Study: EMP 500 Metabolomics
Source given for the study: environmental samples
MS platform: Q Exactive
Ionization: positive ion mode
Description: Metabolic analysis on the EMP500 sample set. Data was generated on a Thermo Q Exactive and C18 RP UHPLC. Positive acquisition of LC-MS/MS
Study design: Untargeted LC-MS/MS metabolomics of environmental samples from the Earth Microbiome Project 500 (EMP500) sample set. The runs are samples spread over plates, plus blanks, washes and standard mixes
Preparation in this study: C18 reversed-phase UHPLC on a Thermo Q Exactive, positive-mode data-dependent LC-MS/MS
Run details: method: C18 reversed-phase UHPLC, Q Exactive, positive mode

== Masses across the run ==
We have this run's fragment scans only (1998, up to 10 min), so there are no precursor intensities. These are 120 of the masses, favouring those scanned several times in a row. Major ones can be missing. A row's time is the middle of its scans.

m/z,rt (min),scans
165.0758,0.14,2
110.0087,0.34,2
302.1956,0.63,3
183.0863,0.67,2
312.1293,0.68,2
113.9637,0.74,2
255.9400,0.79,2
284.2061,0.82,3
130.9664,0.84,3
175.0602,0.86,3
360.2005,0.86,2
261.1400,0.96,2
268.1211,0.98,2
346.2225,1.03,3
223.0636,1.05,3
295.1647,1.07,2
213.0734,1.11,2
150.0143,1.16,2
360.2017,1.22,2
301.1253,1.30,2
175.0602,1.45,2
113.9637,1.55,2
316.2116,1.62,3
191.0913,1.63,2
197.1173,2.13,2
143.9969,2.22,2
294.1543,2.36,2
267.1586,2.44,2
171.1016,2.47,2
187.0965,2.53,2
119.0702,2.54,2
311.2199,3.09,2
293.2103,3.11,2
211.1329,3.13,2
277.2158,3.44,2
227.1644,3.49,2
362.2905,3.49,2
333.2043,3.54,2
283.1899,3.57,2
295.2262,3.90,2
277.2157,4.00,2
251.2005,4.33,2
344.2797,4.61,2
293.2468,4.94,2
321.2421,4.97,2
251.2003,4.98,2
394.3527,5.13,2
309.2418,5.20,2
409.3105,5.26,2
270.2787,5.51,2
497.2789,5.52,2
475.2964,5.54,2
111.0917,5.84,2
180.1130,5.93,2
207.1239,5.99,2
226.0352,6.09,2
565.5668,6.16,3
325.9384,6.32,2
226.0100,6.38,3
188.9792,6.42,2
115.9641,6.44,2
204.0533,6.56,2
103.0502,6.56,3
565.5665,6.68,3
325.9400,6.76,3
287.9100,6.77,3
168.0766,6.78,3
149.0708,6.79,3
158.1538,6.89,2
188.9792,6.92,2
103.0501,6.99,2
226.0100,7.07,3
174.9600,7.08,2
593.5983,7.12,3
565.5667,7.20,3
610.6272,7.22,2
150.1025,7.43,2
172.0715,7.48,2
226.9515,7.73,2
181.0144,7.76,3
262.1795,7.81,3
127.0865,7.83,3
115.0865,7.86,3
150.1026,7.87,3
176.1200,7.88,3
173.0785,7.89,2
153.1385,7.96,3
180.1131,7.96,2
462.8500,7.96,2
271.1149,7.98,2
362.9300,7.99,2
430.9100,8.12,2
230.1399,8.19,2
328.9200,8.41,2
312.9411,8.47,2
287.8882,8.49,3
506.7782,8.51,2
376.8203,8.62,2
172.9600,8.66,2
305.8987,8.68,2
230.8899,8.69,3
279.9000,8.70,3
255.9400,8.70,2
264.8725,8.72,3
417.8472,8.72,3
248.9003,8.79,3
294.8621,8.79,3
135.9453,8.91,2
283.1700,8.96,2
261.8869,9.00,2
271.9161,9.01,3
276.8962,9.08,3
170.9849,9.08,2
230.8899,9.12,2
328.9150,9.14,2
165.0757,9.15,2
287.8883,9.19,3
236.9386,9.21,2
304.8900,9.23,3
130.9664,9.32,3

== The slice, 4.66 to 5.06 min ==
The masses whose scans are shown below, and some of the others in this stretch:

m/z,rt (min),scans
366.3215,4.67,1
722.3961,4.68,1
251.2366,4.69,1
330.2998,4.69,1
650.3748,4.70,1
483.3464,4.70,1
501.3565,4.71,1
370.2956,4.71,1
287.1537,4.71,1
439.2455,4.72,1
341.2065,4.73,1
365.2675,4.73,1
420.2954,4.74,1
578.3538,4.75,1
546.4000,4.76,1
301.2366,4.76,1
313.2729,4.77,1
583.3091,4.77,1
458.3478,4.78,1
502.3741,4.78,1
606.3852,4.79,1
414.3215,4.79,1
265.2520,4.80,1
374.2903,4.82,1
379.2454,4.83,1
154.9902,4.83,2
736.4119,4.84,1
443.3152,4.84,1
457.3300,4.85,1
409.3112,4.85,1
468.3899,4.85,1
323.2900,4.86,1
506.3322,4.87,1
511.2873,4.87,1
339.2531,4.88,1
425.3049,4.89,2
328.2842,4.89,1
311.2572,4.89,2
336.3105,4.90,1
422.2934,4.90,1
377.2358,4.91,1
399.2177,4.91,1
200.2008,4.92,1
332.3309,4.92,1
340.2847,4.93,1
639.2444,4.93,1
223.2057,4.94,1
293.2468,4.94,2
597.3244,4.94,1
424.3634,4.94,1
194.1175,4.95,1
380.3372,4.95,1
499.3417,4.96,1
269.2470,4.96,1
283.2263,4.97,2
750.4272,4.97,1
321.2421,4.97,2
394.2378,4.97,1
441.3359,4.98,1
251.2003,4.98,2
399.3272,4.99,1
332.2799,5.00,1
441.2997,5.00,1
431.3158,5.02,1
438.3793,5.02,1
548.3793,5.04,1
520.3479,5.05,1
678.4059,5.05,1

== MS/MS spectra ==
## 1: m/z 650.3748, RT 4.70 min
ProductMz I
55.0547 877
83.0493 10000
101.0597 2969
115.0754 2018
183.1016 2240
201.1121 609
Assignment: Likely formula C31H52O13 ([M+NH4]+, ion C31H56NO13+). Likely class: Carboxylic acids and derivatives.
Peak assignments:
- 55.0547 C4H7+
- 83.0493 C5H7O+
- 101.0597 C5H9O2+
- 115.0754 C6H11O2+
- 183.1016 C10H15O3+
- 201.1121 C10H17O4+
Chance of each structure for C31H52O13 [M+NH4]+:
- COC(=O)C(OC(=O)C(OC(=O)C(OC(=O)C(OC(=O)C(OC(=O)C(O)C(C)C)C(C)C)C(C)C)C(C)C)C(C)C)C(C)C: 10%
- not listed: 90%

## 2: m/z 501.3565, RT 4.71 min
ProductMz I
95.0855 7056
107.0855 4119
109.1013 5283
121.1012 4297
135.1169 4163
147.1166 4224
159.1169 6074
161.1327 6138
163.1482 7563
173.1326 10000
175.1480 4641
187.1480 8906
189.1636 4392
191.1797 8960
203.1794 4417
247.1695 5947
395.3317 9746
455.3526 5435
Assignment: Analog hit: Platanic acid | CC(=O)C1CCC2(C(=O)O)CCC3(C)C(CCC4C5(C)CCC(O)C(C)(C)C5CCC43C)C12 | [M+H]+ | delta +42.0106 | +C2H2O. Likely C31H48O5, observed as [M+H]+. Treat the relationship as a lead only.
Peak assignments:
- 95.0855 C7H11+
- 107.0855 C8H11+
- 109.1013 C8H13+
- 121.1012 C9H13+
- 135.1169 C10H15+
- 147.1166 C11H15+
- 159.1169 C12H15+
- 161.1327 C12H17+
- 163.1482 C12H19+
- 173.1326 C13H17+
- 175.1480 C13H19+
- 187.1480 C14H19+
- 189.1636 C14H21+
- 191.1797 C14H23+
- 203.1794 C15H23+
- 247.1695 C16H23O2+
- 395.3317 C28H43O+
- 455.3526 C30H47O3+ loss of CH2O2

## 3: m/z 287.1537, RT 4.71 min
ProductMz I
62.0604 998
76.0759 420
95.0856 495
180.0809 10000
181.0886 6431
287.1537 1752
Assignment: Ion formula probably C20H19N2+.
Peak assignments:
- 95.0856 C7H11+
- 180.0809 C13H10N+
- 181.0886 C13H11N+•
- 287.1537 C20H19N2+ (precursor)

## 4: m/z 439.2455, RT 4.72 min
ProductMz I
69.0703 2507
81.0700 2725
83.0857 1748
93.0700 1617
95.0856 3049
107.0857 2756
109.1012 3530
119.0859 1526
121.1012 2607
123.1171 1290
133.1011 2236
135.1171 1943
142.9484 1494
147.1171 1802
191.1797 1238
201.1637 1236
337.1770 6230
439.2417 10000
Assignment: Formula candidates: C20H40O8P+, score 0.57; C25H36NaO5+, score 0.10. The first would be C20H39O8P as [M+H]+. If C20H40O8P+: fragment formulas: 337.1770 C15H30O6P+, 201.1637 C15H21+, 191.1797 C14H23+, 147.1171 C11H15+, 135.1171 C10H15+, 133.1011 C10H13+, 123.1171 C9H15+, 121.1012 C9H13+, 119.0859 C9H11+, 109.1012 C8H13+, 107.0857 C8H11+, 95.0856 C7H11+, 93.0700 C7H9+, 83.0857 C6H11+, 81.0700 C6H9+, 69.0703 C5H9+. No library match.

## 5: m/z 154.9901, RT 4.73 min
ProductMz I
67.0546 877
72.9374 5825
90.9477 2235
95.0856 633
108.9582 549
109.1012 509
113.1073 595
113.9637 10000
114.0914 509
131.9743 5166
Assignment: Reads as inorganic or metal-containing ion.

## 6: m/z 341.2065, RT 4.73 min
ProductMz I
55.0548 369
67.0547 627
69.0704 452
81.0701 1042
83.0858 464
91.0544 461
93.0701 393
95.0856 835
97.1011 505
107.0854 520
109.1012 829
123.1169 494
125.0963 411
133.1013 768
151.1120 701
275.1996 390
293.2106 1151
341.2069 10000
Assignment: Ion formula probably C20H30NaO3+. This ion alone may not settle the call.
Peak assignments:
- 55.0548 C4H7+
- 67.0547 C5H7+
- 69.0704 C5H9+
- 81.0701 C6H9+
- 83.0858 C6H11+
- 91.0544 C7H7+
- 93.0701 C7H9+
- 95.0856 C7H11+
- 97.1011 C7H13+
- 107.0854 C8H11+
- 109.1012 C8H13+
- 123.1169 C9H15+
- 125.0963 C8H13O+
- 133.1013 C10H13+
- 151.1120 C10H15O+
- 341.2069 C20H30NaO3+ (precursor)

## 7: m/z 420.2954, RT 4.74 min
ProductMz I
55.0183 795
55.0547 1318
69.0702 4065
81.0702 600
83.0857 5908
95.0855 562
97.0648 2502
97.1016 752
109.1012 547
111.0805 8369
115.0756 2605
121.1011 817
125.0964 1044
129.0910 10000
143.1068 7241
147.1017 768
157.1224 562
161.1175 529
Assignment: Likely formula C21H38O7 ([M+NH4]+, ion C21H42NO7+).
Peak assignments:
- 55.0183 C3H3O+
- 55.0547 C4H7+
- 69.0702 C5H9+
- 81.0702 C6H9+
- 83.0857 C6H11+
- 95.0855 C7H11+
- 97.0648 C6H9O+
- 97.1016 C7H13+
- 109.1012 C8H13+
- 111.0805 C7H11O+
- 115.0756 C6H11O2+
- 121.1011 C9H13+
- 125.0964 C8H13O+
- 129.0910 C7H13O2+
- 143.1068 C8H15O2+
- 147.1017 C7H15O3+
- 157.1224 C9H17O2+
- 161.1175 C8H17O3+

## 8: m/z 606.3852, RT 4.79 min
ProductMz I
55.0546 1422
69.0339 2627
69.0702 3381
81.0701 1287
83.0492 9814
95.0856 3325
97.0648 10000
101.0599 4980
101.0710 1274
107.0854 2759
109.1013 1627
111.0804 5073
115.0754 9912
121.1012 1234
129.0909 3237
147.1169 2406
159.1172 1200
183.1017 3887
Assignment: Likely formula C30H52O11 ([M+NH4]+, ion C30H56NO11+). A better scan would help confirm this.
Peak assignments:
- 55.0546 C4H7+
- 69.0339 C4H5O+
- 69.0702 C5H9+
- 81.0701 C6H9+
- 83.0492 C5H7O+
- 95.0856 C7H11+
- 97.0648 C6H9O+
- 101.0599 C5H9O2+
- 107.0854 C8H11+
- 109.1013 C8H13+
- 111.0804 C7H11O+
- 115.0754 C6H11O2+
- 121.1012 C9H13+
- 129.0909 C7H13O2+
- 147.1169 C11H15+
- 159.1172 C12H15+
- 183.1017 C10H15O3+

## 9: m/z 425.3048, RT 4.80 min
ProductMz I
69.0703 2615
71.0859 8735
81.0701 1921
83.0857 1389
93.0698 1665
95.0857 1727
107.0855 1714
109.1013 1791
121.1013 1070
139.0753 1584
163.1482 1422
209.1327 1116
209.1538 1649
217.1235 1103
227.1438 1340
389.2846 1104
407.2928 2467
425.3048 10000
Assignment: Ion formula C28H41O3+; adduct and structure open. Likely class: Steroids and steroid derivatives. A better scan would help confirm this.
Peak assignments:
- 69.0703 C5H9+
- 71.0859 C5H11+
- 81.0701 C6H9+
- 83.0857 C6H11+
- 93.0698 C7H9+
- 95.0857 C7H11+
- 107.0855 C8H11+
- 109.1013 C8H13+
- 121.1013 C9H13+
- 139.0753 C8H11O2+
- 163.1482 C12H19+
- 209.1327 C16H17+
- 209.1538 C13H21O2+
- 217.1235 C14H17O2+
- 227.1438 C16H19O+
- 389.2846 C28H37O+ loss of 2 H2O
- 407.2928 C28H39O2+ loss of H2O
- 425.3048 C28H41O3+ (precursor)

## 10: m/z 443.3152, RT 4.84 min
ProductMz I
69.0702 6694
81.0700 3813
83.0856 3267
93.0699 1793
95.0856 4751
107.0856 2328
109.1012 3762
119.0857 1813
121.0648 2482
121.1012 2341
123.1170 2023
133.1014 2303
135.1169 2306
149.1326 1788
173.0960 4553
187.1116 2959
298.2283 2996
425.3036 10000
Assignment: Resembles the [M+H]+ spectrum of Ergosterol peroxide (CC(C)C(C)C=CC(C)C1CCC2C1(C)CCC1C23C=CC2(CC(O)CCC12C)OO3, m/z 429.3363); the precursor differs by +O -H2. That gives C28H42O4 ([M+H]+). Probably CH2 oxidized to a carbonyl; the site is not known. The scaffold is a hypothesis.
Peak assignments:
- 69.0702 C5H9+
- 81.0700 C6H9+
- 83.0856 C6H11+
- 93.0699 C7H9+
- 95.0856 C7H11+
- 107.0856 C8H11+
- 109.1012 C8H13+
- 119.0857 C9H11+
- 121.0648 C8H9O+
- 121.1012 C9H13+
- 123.1170 C9H15+
- 133.1014 C10H13+
- 135.1169 C10H15+
- 149.1326 C11H17+
- 173.0960 C12H13O+
- 187.1116 C13H15O+
- 425.3036 C28H41O3+ loss of H2O

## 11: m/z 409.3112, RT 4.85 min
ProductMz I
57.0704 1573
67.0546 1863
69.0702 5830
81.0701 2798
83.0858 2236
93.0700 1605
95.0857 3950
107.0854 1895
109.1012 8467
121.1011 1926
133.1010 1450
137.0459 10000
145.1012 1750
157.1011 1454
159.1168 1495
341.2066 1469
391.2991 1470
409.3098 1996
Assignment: Ion formula C28H41O2+; adduct and structure open.
Peak assignments:
- 57.0704 C4H9+
- 67.0546 C5H7+
- 69.0702 C5H9+
- 81.0701 C6H9+
- 83.0858 C6H11+
- 93.0700 C7H9+
- 95.0857 C7H11+
- 107.0854 C8H11+
- 109.1012 C8H13+
- 121.1011 C9H13+
- 133.1010 C10H13+
- 145.1012 C11H13+
- 157.1011 C12H13+
- 159.1168 C12H15+
- 391.2991 C28H39O+ loss of H2O
- 409.3098 C28H41O2+ (precursor)

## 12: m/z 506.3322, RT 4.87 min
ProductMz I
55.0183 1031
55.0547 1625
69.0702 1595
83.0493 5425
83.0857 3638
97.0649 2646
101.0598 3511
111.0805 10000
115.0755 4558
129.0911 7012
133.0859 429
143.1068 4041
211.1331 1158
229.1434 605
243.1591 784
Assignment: Likely formula C25H44O9 ([M+NH4]+, ion C25H48NO9+).
Peak assignments:
- 55.0183 C3H3O+
- 55.0547 C4H7+
- 69.0702 C5H9+
- 83.0493 C5H7O+
- 83.0857 C6H11+
- 97.0649 C6H9O+
- 101.0598 C5H9O2+
- 111.0805 C7H11O+
- 115.0755 C6H11O2+
- 129.0911 C7H13O2+
- 133.0859 C6H13O3+
- 143.1068 C8H15O2+
- 211.1331 C12H19O3+
- 229.1434 C12H21O4+
- 243.1591 C13H23O4+

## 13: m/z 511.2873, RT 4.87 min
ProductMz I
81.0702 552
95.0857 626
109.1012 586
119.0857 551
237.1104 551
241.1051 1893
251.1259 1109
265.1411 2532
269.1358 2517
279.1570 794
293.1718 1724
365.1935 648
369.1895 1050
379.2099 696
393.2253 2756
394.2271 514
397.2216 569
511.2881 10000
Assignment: Elutes with scan 12, and together they fit one molecule, C25H44O9, as [M+NH4]+ there and [M+Na]+ here. That would make the ion C25H44NaO9+.
Peak assignments:
- 81.0702 C6H9+
- 95.0857 C7H11+
- 109.1012 C8H13+
- 119.0857 C9H11+
- 237.1104 C11H18NaO4+
- 241.1051 C10H18NaO5+
- 251.1259 C12H20NaO4+
- 265.1411 C13H22NaO4+
- 269.1358 C12H22NaO5+
- 279.1570 C14H24NaO4+
- 293.1718 C15H26NaO4+
- 365.1935 C18H30NaO6+
- 379.2099 C19H32NaO6+
- 511.2881 C25H44NaO9+ (precursor)

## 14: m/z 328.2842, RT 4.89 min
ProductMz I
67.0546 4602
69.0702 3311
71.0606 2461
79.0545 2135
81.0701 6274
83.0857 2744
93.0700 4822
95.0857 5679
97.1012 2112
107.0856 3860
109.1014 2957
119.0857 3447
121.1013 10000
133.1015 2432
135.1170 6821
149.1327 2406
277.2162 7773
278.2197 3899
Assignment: Likely formula C19H34O3 ([M+NH4]+, ion C19H38NO3+).
Peak assignments:
- 67.0546 C5H7+
- 69.0702 C5H9+
- 79.0545 C6H7+
- 81.0701 C6H9+
- 83.0857 C6H11+
- 93.0700 C7H9+
- 95.0857 C7H11+
- 97.1012 C7H13+
- 107.0856 C8H11+
- 109.1014 C8H13+
- 119.0857 C9H11+
- 121.1013 C9H13+
- 133.1015 C10H13+
- 135.1170 C10H15+
- 149.1327 C11H17+

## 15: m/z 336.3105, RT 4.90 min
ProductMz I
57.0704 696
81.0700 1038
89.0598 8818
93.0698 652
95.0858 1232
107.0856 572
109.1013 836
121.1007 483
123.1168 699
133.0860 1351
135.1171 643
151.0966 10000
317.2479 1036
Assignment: [M+NH4]+ of C18H38O4; probably Triethylene Glycol Monododecyl Ether, CCCCCCCCCCCCOCCOCCOCCO or a near isomer. Likely class: Organooxygen compounds.
Peak assignments:
- 57.0704 C4H9+
- 81.0700 C6H9+
- 93.0698 C7H9+
- 95.0858 C7H11+
- 107.0856 C8H11+
- 109.1013 C8H13+
- 121.1007 C9H13+
- 123.1168 C9H15+
- 135.1171 C10H15+
- 151.0966 C6H15O4+
Chance of each structure for C18H38O4 [M+NH4]+:
- Triethylene Glycol Monododecyl Ether, CCCCCCCCCCCCOCCOCCOCCO: 50%
- not listed: 50%

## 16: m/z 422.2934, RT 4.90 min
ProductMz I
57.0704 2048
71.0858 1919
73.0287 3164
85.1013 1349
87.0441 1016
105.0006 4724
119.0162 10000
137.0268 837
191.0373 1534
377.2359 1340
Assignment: Likely formula C21H40O5S ([M+NH4]+, ion C21H44NO5S+).
Peak assignments:
- 57.0704 C4H9+
- 71.0858 C5H11+
- 73.0287 C3H5O2+
- 85.1013 C6H13+
- 87.0441 C4H7O2+
- 105.0006 C3H5O2S+
- 119.0162 C4H7O2S+
- 137.0268 C4H9O3S+
- 191.0373 C7H11O4S+
- 377.2359 C19H37O5S+ loss of C2H7N

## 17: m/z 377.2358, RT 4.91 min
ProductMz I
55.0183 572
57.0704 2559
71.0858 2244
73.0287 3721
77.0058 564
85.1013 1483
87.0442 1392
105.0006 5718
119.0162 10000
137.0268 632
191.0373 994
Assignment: Likely formula C19H36O5S ([M+H]+, ion C19H37O5S+). Likely class: Carboxylic acids and derivatives.
Peak assignments:
- 55.0183 C3H3O+
- 57.0704 C4H9+
- 71.0858 C5H11+
- 73.0287 C3H5O2+
- 77.0058 C2H5OS+
- 85.1013 C6H13+
- 87.0442 C4H7O2+
- 105.0006 C3H5O2S+
- 119.0162 C4H7O2S+
- 137.0268 C4H9O3S+
- 191.0373 C7H11O4S+

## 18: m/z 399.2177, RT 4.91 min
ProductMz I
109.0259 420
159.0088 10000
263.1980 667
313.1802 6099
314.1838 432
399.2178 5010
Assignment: Comes out with scan 17, and together they fit one molecule, C19H36O5S, as [M+H]+ there and [M+Na]+ here. That would make the ion C19H36NaO5S+.
Peak assignments:
- 109.0259 C4H6NaO2+
- 159.0088 C4H8NaO3S+
- 263.1980 C15H28NaO2+
- 313.1802 C15H30NaO3S+ loss of C4H6O2
- 399.2178 C19H36NaO5S+ (precursor)

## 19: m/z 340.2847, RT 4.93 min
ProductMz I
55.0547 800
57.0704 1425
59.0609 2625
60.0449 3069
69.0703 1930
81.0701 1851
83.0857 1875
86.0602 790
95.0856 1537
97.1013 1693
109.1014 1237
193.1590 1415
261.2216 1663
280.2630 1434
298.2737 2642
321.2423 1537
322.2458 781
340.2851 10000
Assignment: Ion formula C20H38NO3+; adduct and structure open. A better scan would help confirm this.
Peak assignments:
- 55.0547 C4H7+
- 57.0704 C4H9+
- 60.0449 C2H6NO+
- 69.0703 C5H9+
- 81.0701 C6H9+
- 83.0857 C6H11+
- 86.0602 C4H8NO+
- 95.0856 C7H11+
- 97.1013 C7H13+
- 109.1014 C8H13+
- 193.1590 C13H21O+
- 261.2216 C18H29O+
- 280.2630 C18H34NO+ loss of C2H4O2
- 298.2737 C18H36NO2+ loss of C2H2O
- 340.2851 C20H38NO3+ (precursor)

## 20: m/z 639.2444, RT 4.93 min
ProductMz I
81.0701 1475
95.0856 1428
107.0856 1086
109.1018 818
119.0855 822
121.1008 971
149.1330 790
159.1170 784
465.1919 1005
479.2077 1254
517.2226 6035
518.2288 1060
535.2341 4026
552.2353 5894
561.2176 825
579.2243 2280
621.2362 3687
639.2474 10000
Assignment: Ion formula probably C35H35N4O8+.
Peak assignments:
- 81.0701 C6H9+
- 95.0856 C7H11+
- 107.0856 C8H11+
- 109.1018 C8H13+
- 119.0855 C9H11+
- 121.1008 C9H13+
- 149.1330 C11H17+
- 159.1170 C12H15+
- 579.2243 C33H31N4O6+ loss of C2H4O2
- 621.2362 C35H33N4O7+ loss of H2O
- 639.2474 C35H35N4O8+ (precursor)

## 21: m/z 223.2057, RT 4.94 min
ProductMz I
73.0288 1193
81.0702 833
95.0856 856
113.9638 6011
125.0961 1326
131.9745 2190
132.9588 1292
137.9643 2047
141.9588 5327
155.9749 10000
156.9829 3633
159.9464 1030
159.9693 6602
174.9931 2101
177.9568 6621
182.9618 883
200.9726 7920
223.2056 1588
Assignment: Likely formula C15H26O ([M+H]+, ion C15H27O+). Much of the strong signal is not assigned to this ion.

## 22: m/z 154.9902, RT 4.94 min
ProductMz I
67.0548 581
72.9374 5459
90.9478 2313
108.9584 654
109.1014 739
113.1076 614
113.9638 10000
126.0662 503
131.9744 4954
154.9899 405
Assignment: Reads as inorganic or metal-containing ion.

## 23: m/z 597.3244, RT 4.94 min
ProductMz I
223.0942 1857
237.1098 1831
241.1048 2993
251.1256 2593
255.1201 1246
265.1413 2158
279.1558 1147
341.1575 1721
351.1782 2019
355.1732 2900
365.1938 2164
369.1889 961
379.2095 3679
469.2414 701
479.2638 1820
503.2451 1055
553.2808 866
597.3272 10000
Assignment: Likely formula C29H50O11 ([M+Na]+, ion C29H50NaO11+). Likely class: Carboxylic acids and derivatives. This ion alone may not settle the call.
Peak assignments:
- 223.0942 C10H16NaO4+
- 237.1098 C11H18NaO4+
- 241.1048 C10H18NaO5+
- 251.1256 C12H20NaO4+
- 255.1201 C11H20NaO5+
- 265.1413 C13H22NaO4+
- 279.1558 C14H24NaO4+
- 341.1575 C15H26NaO7+
- 351.1782 C17H28NaO6+
- 355.1732 C16H28NaO7+
- 365.1938 C18H30NaO6+
- 369.1889 C17H30NaO7+
- 379.2095 C19H32NaO6+
- 503.2451 C22H40NaO11+ loss of C7H10
- 597.3272 C29H50NaO11+ (precursor)

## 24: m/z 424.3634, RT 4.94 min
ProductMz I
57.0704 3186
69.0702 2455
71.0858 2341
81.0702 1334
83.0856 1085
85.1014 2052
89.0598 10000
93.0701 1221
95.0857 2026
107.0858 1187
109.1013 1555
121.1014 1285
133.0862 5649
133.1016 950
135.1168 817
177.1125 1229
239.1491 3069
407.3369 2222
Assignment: Tentatively Laureth-5, CCCCCCCCCCCCOCCOCCOCCOCCOCCO or a related isomer (C22H46O6, [M+NH4]+). Likely class: Organooxygen compounds.
Peak assignments:
- 57.0704 C4H9+
- 69.0702 C5H9+
- 71.0858 C5H11+
- 81.0702 C6H9+
- 83.0856 C6H11+
- 85.1014 C6H13+
- 93.0701 C7H9+
- 95.0857 C7H11+
- 107.0858 C8H11+
- 109.1013 C8H13+
- 121.1014 C9H13+
- 133.1016 C10H13+
- 135.1168 C10H15+
- 239.1491 C10H23O6+
- 407.3369 C22H47O6+ loss of NH3

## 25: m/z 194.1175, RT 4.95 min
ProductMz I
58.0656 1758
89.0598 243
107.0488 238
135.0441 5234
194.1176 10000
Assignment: Likely formula C11H16NO2 ([M]+, ion C11H16NO2+).
Peak assignments:
- 58.0656 C3H8N+
- 107.0488 C7H7O+ loss of C4H9NO
- 135.0441 C8H7O2+ loss of C3H9N
- 194.1176 C11H16NO2+ (precursor)
Chance of each structure for C11H16NO2 [M]+:
- (4-carboxyphenyl)methyl-trimethylazanium, C[N+](C)(C)Cc1ccc(C(=O)O)cc1: 57%
- (3-carboxyphenyl)methyl-trimethylazanium, C[N+](C)(C)Cc1cccc(C(=O)O)c1: 6%
- not listed: 37%

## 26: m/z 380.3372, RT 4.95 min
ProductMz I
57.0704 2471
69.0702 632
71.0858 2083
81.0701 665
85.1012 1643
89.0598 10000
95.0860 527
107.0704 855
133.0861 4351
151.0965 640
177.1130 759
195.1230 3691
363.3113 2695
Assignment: [M+NH4]+ of C20H42O5; probably 3,6,9,12-Tetraoxatetracosan-1-ol, CCCCCCCCCCCCOCCOCCOCCOCCO or a near isomer. Likely class: Organooxygen compounds.
Peak assignments:
- 57.0704 C4H9+
- 69.0702 C5H9+
- 71.0858 C5H11+
- 81.0701 C6H9+
- 85.1012 C6H13+
- 95.0860 C7H11+
- 107.0704 C4H11O3+
- 151.0965 C6H15O4+
- 195.1230 C8H19O5+
- 363.3113 C20H43O5+ loss of NH3

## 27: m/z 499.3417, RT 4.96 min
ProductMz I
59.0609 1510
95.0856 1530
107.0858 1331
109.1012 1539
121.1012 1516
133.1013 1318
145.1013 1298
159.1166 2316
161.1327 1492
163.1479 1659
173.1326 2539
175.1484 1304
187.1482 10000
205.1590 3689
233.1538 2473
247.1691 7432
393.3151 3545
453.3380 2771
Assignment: Likely formula C31H46O5 ([M+H]+, ion C31H47O5+).
Peak assignments:
- 95.0856 C7H11+
- 107.0858 C8H11+
- 109.1012 C8H13+
- 121.1012 C9H13+
- 133.1013 C10H13+
- 145.1013 C11H13+
- 159.1166 C12H15+
- 161.1327 C12H17+
- 163.1479 C12H19+
- 173.1326 C13H17+
- 175.1484 C13H19+
- 187.1482 C14H19+
- 205.1590 C14H21O+
- 233.1538 C15H21O2+
- 247.1691 C16H23O2+
- 393.3151 C28H41O+
- 453.3380 C30H45O3+ loss of CH2O2

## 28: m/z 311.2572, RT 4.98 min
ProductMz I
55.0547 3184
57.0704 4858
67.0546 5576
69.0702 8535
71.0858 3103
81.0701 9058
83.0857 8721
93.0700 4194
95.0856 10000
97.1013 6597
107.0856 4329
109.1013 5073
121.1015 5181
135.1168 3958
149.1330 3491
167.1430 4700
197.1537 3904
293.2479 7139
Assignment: Elutes with scan 14, and together they fit one molecule, C19H34O3, as [M+NH4]+ there and [M+H]+ here. That would make the ion C19H35O3+.
Peak assignments:
- 55.0547 C4H7+
- 57.0704 C4H9+
- 67.0546 C5H7+
- 69.0702 C5H9+
- 71.0858 C5H11+
- 81.0701 C6H9+
- 83.0857 C6H11+
- 93.0700 C7H9+
- 95.0856 C7H11+
- 97.1013 C7H13+
- 107.0856 C8H11+
- 109.1013 C8H13+
- 121.1015 C9H13+
- 135.1168 C10H15+
- 149.1330 C11H17+
- 167.1430 C11H19O+
- 197.1537 C12H21O2+
- 293.2479 C19H33O2+ loss of H2O

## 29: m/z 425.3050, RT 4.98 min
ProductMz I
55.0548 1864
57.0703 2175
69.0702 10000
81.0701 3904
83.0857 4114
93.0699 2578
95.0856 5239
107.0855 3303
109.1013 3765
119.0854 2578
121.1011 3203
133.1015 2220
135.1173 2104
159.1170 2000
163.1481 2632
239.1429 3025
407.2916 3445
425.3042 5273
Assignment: Comes out with scan 10, and together they fit one molecule, C28H42O4, as [M+H]+ there and [M+H-H2O]+ here. The ion is then C28H41O3+.
Peak assignments:
- 55.0548 C4H7+
- 57.0703 C4H9+
- 69.0702 C5H9+
- 81.0701 C6H9+
- 83.0857 C6H11+
- 93.0699 C7H9+
- 95.0856 C7H11+
- 107.0855 C8H11+
- 109.1013 C8H13+
- 119.0854 C9H11+
- 121.1011 C9H13+
- 133.1015 C10H13+
- 135.1173 C10H15+
- 159.1170 C12H15+
- 163.1481 C12H19+
- 425.3042 C28H41O3+ (precursor)

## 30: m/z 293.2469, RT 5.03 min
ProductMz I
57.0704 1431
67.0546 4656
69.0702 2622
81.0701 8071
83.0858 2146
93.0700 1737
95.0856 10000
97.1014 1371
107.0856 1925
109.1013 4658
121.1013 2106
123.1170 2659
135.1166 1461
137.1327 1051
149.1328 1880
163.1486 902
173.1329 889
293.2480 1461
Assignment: Elutes with scan 14, and together they fit one molecule, C19H34O3, as [M+NH4]+ there and [M+H-H2O]+ here. That would make the ion C19H33O2+.
Peak assignments:
- 57.0704 C4H9+
- 67.0546 C5H7+
- 69.0702 C5H9+
- 81.0701 C6H9+
- 83.0858 C6H11+
- 93.0700 C7H9+
- 95.0856 C7H11+
- 97.1014 C7H13+
- 107.0856 C8H11+
- 109.1013 C8H13+
- 121.1013 C9H13+
- 123.1170 C9H15+
- 135.1166 C10H15+
- 137.1327 C10H17+
- 149.1328 C11H17+
- 163.1486 C12H19+
- 293.2480 C19H33O2+ (precursor)

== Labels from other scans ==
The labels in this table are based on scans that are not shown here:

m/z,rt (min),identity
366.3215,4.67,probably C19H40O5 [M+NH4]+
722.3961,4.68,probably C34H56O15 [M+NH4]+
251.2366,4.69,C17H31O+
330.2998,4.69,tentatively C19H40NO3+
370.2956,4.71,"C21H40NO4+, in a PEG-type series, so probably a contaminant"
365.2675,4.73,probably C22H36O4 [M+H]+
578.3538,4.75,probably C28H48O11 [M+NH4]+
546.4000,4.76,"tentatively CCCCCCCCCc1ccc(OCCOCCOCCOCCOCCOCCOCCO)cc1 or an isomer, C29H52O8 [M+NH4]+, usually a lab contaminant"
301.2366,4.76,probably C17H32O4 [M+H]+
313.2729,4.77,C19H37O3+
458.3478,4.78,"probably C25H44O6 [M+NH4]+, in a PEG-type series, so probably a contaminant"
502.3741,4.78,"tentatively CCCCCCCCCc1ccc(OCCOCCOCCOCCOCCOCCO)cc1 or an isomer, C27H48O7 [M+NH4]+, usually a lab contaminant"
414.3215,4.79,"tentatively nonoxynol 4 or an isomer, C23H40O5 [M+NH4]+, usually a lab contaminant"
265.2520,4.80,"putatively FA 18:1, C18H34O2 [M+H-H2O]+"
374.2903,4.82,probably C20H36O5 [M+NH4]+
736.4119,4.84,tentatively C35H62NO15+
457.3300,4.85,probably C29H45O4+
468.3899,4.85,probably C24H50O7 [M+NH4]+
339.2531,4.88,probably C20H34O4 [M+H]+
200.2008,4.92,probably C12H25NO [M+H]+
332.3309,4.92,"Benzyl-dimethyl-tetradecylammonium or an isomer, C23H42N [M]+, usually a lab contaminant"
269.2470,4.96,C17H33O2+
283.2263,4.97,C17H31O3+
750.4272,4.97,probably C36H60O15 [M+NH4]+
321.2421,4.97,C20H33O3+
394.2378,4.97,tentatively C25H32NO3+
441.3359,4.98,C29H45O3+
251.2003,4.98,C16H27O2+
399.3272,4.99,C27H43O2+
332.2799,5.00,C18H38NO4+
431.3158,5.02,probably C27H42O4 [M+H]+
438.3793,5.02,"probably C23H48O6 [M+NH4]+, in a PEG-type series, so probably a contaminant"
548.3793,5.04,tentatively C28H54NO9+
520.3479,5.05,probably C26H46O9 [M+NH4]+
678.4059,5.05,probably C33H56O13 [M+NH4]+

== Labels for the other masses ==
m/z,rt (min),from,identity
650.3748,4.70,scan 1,probably C31H52O13 [M+NH4]+
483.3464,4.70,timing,probably [M+H-H2O]+ of the molecule that gives 501.3565 (C31H48O5)
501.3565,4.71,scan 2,probably C31H48O5 [M+H]+
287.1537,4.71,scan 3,tentatively C20H19N2+
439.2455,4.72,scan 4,unknown
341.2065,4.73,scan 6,tentatively C20H30NaO3+
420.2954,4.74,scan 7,probably C21H38O7 [M+NH4]+
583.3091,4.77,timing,probably [M+Na]+ of the molecule that gives 578.3538 (C28H48O11)
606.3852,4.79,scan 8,probably C30H52O11 [M+NH4]+
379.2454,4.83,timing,probably [M+Na]+ of the molecule that gives 374.2903 (C20H36O5)
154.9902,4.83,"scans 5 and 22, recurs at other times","probably an inorganic or metal-containing ion (perhaps background, or a peak's tail)"
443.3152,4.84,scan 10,probably C28H42O4 [M+H]+
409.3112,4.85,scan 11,C28H41O2+
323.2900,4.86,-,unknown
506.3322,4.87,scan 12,probably C25H44O9 [M+NH4]+
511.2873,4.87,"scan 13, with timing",probably [M+Na]+ of the molecule that gives 506.3322 (C25H44O9)
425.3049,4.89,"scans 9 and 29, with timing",probably [M+H-H2O]+ of the molecule that gives 443.3152 (C28H42O4)
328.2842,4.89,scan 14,probably C19H34O3 [M+NH4]+
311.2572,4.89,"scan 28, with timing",probably [M+H]+ of the molecule that gives 328.2842 (C19H34O3)
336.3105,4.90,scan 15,"likely Triethylene Glycol Monododecyl Ether or an isomer, C18H38O4 [M+NH4]+, usually a lab contaminant"
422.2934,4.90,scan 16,probably C21H40O5S [M+NH4]+
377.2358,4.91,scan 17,probably C19H36O5S [M+H]+
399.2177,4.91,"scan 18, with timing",probably [M+Na]+ of the molecule that gives 377.2358 (C19H36O5S)
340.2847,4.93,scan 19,probably C20H38NO3+
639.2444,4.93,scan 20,tentatively C35H35N4O8+
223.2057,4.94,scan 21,probably C15H26O [M+H]+ (the spectrum may be mixed)
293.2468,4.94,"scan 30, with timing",probably [M+H-H2O]+ of the molecule that gives 328.2842 (C19H34O3)
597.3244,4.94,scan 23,probably C29H50O11 [M+Na]+
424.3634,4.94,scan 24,"tentatively Laureth-5 or an isomer, C22H46O6 [M+NH4]+, usually a lab contaminant"
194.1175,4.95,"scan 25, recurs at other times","probably C11H16NO2 [M]+ (perhaps background, or a peak's tail)"
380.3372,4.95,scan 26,"likely 3,6,9,12-Tetraoxatetracosan-1-ol or an isomer, C20H42O5 [M+NH4]+, usually a lab contaminant"
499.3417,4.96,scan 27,probably C31H46O5 [M+H]+
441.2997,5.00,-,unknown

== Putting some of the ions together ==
- At 4.71 min, 2 masses probably come from one molecule, C31H48O5: 501.3565 [M+H]+ and 483.3464 [M+H-H2O]+.
- At 4.75 min, 2 masses probably come from one molecule, C28H48O11: 578.3538 [M+NH4]+ and 583.3091 [M+Na]+.
- At 4.82 min, 2 masses probably come from one molecule, C20H36O5: 374.2903 [M+NH4]+ and 379.2454 [M+Na]+.
- At 4.84 min, 2 masses probably come from one molecule, C28H42O4: 443.3152 [M+H]+ and 425.3049 [M+H-H2O]+.
- At 4.87 min, 2 masses probably come from one molecule, C25H44O9: 506.3322 [M+NH4]+ and 511.2873 [M+Na]+.
- At 4.89 min, 3 masses probably come from one molecule, C19H34O3: 328.2842 [M+NH4]+, 311.2572 [M+H]+ and 293.2468 [M+H-H2O]+.
- At 4.91 min, 2 masses probably come from one molecule, C19H36O5S: 377.2358 [M+H]+ and 399.2177 [M+Na]+.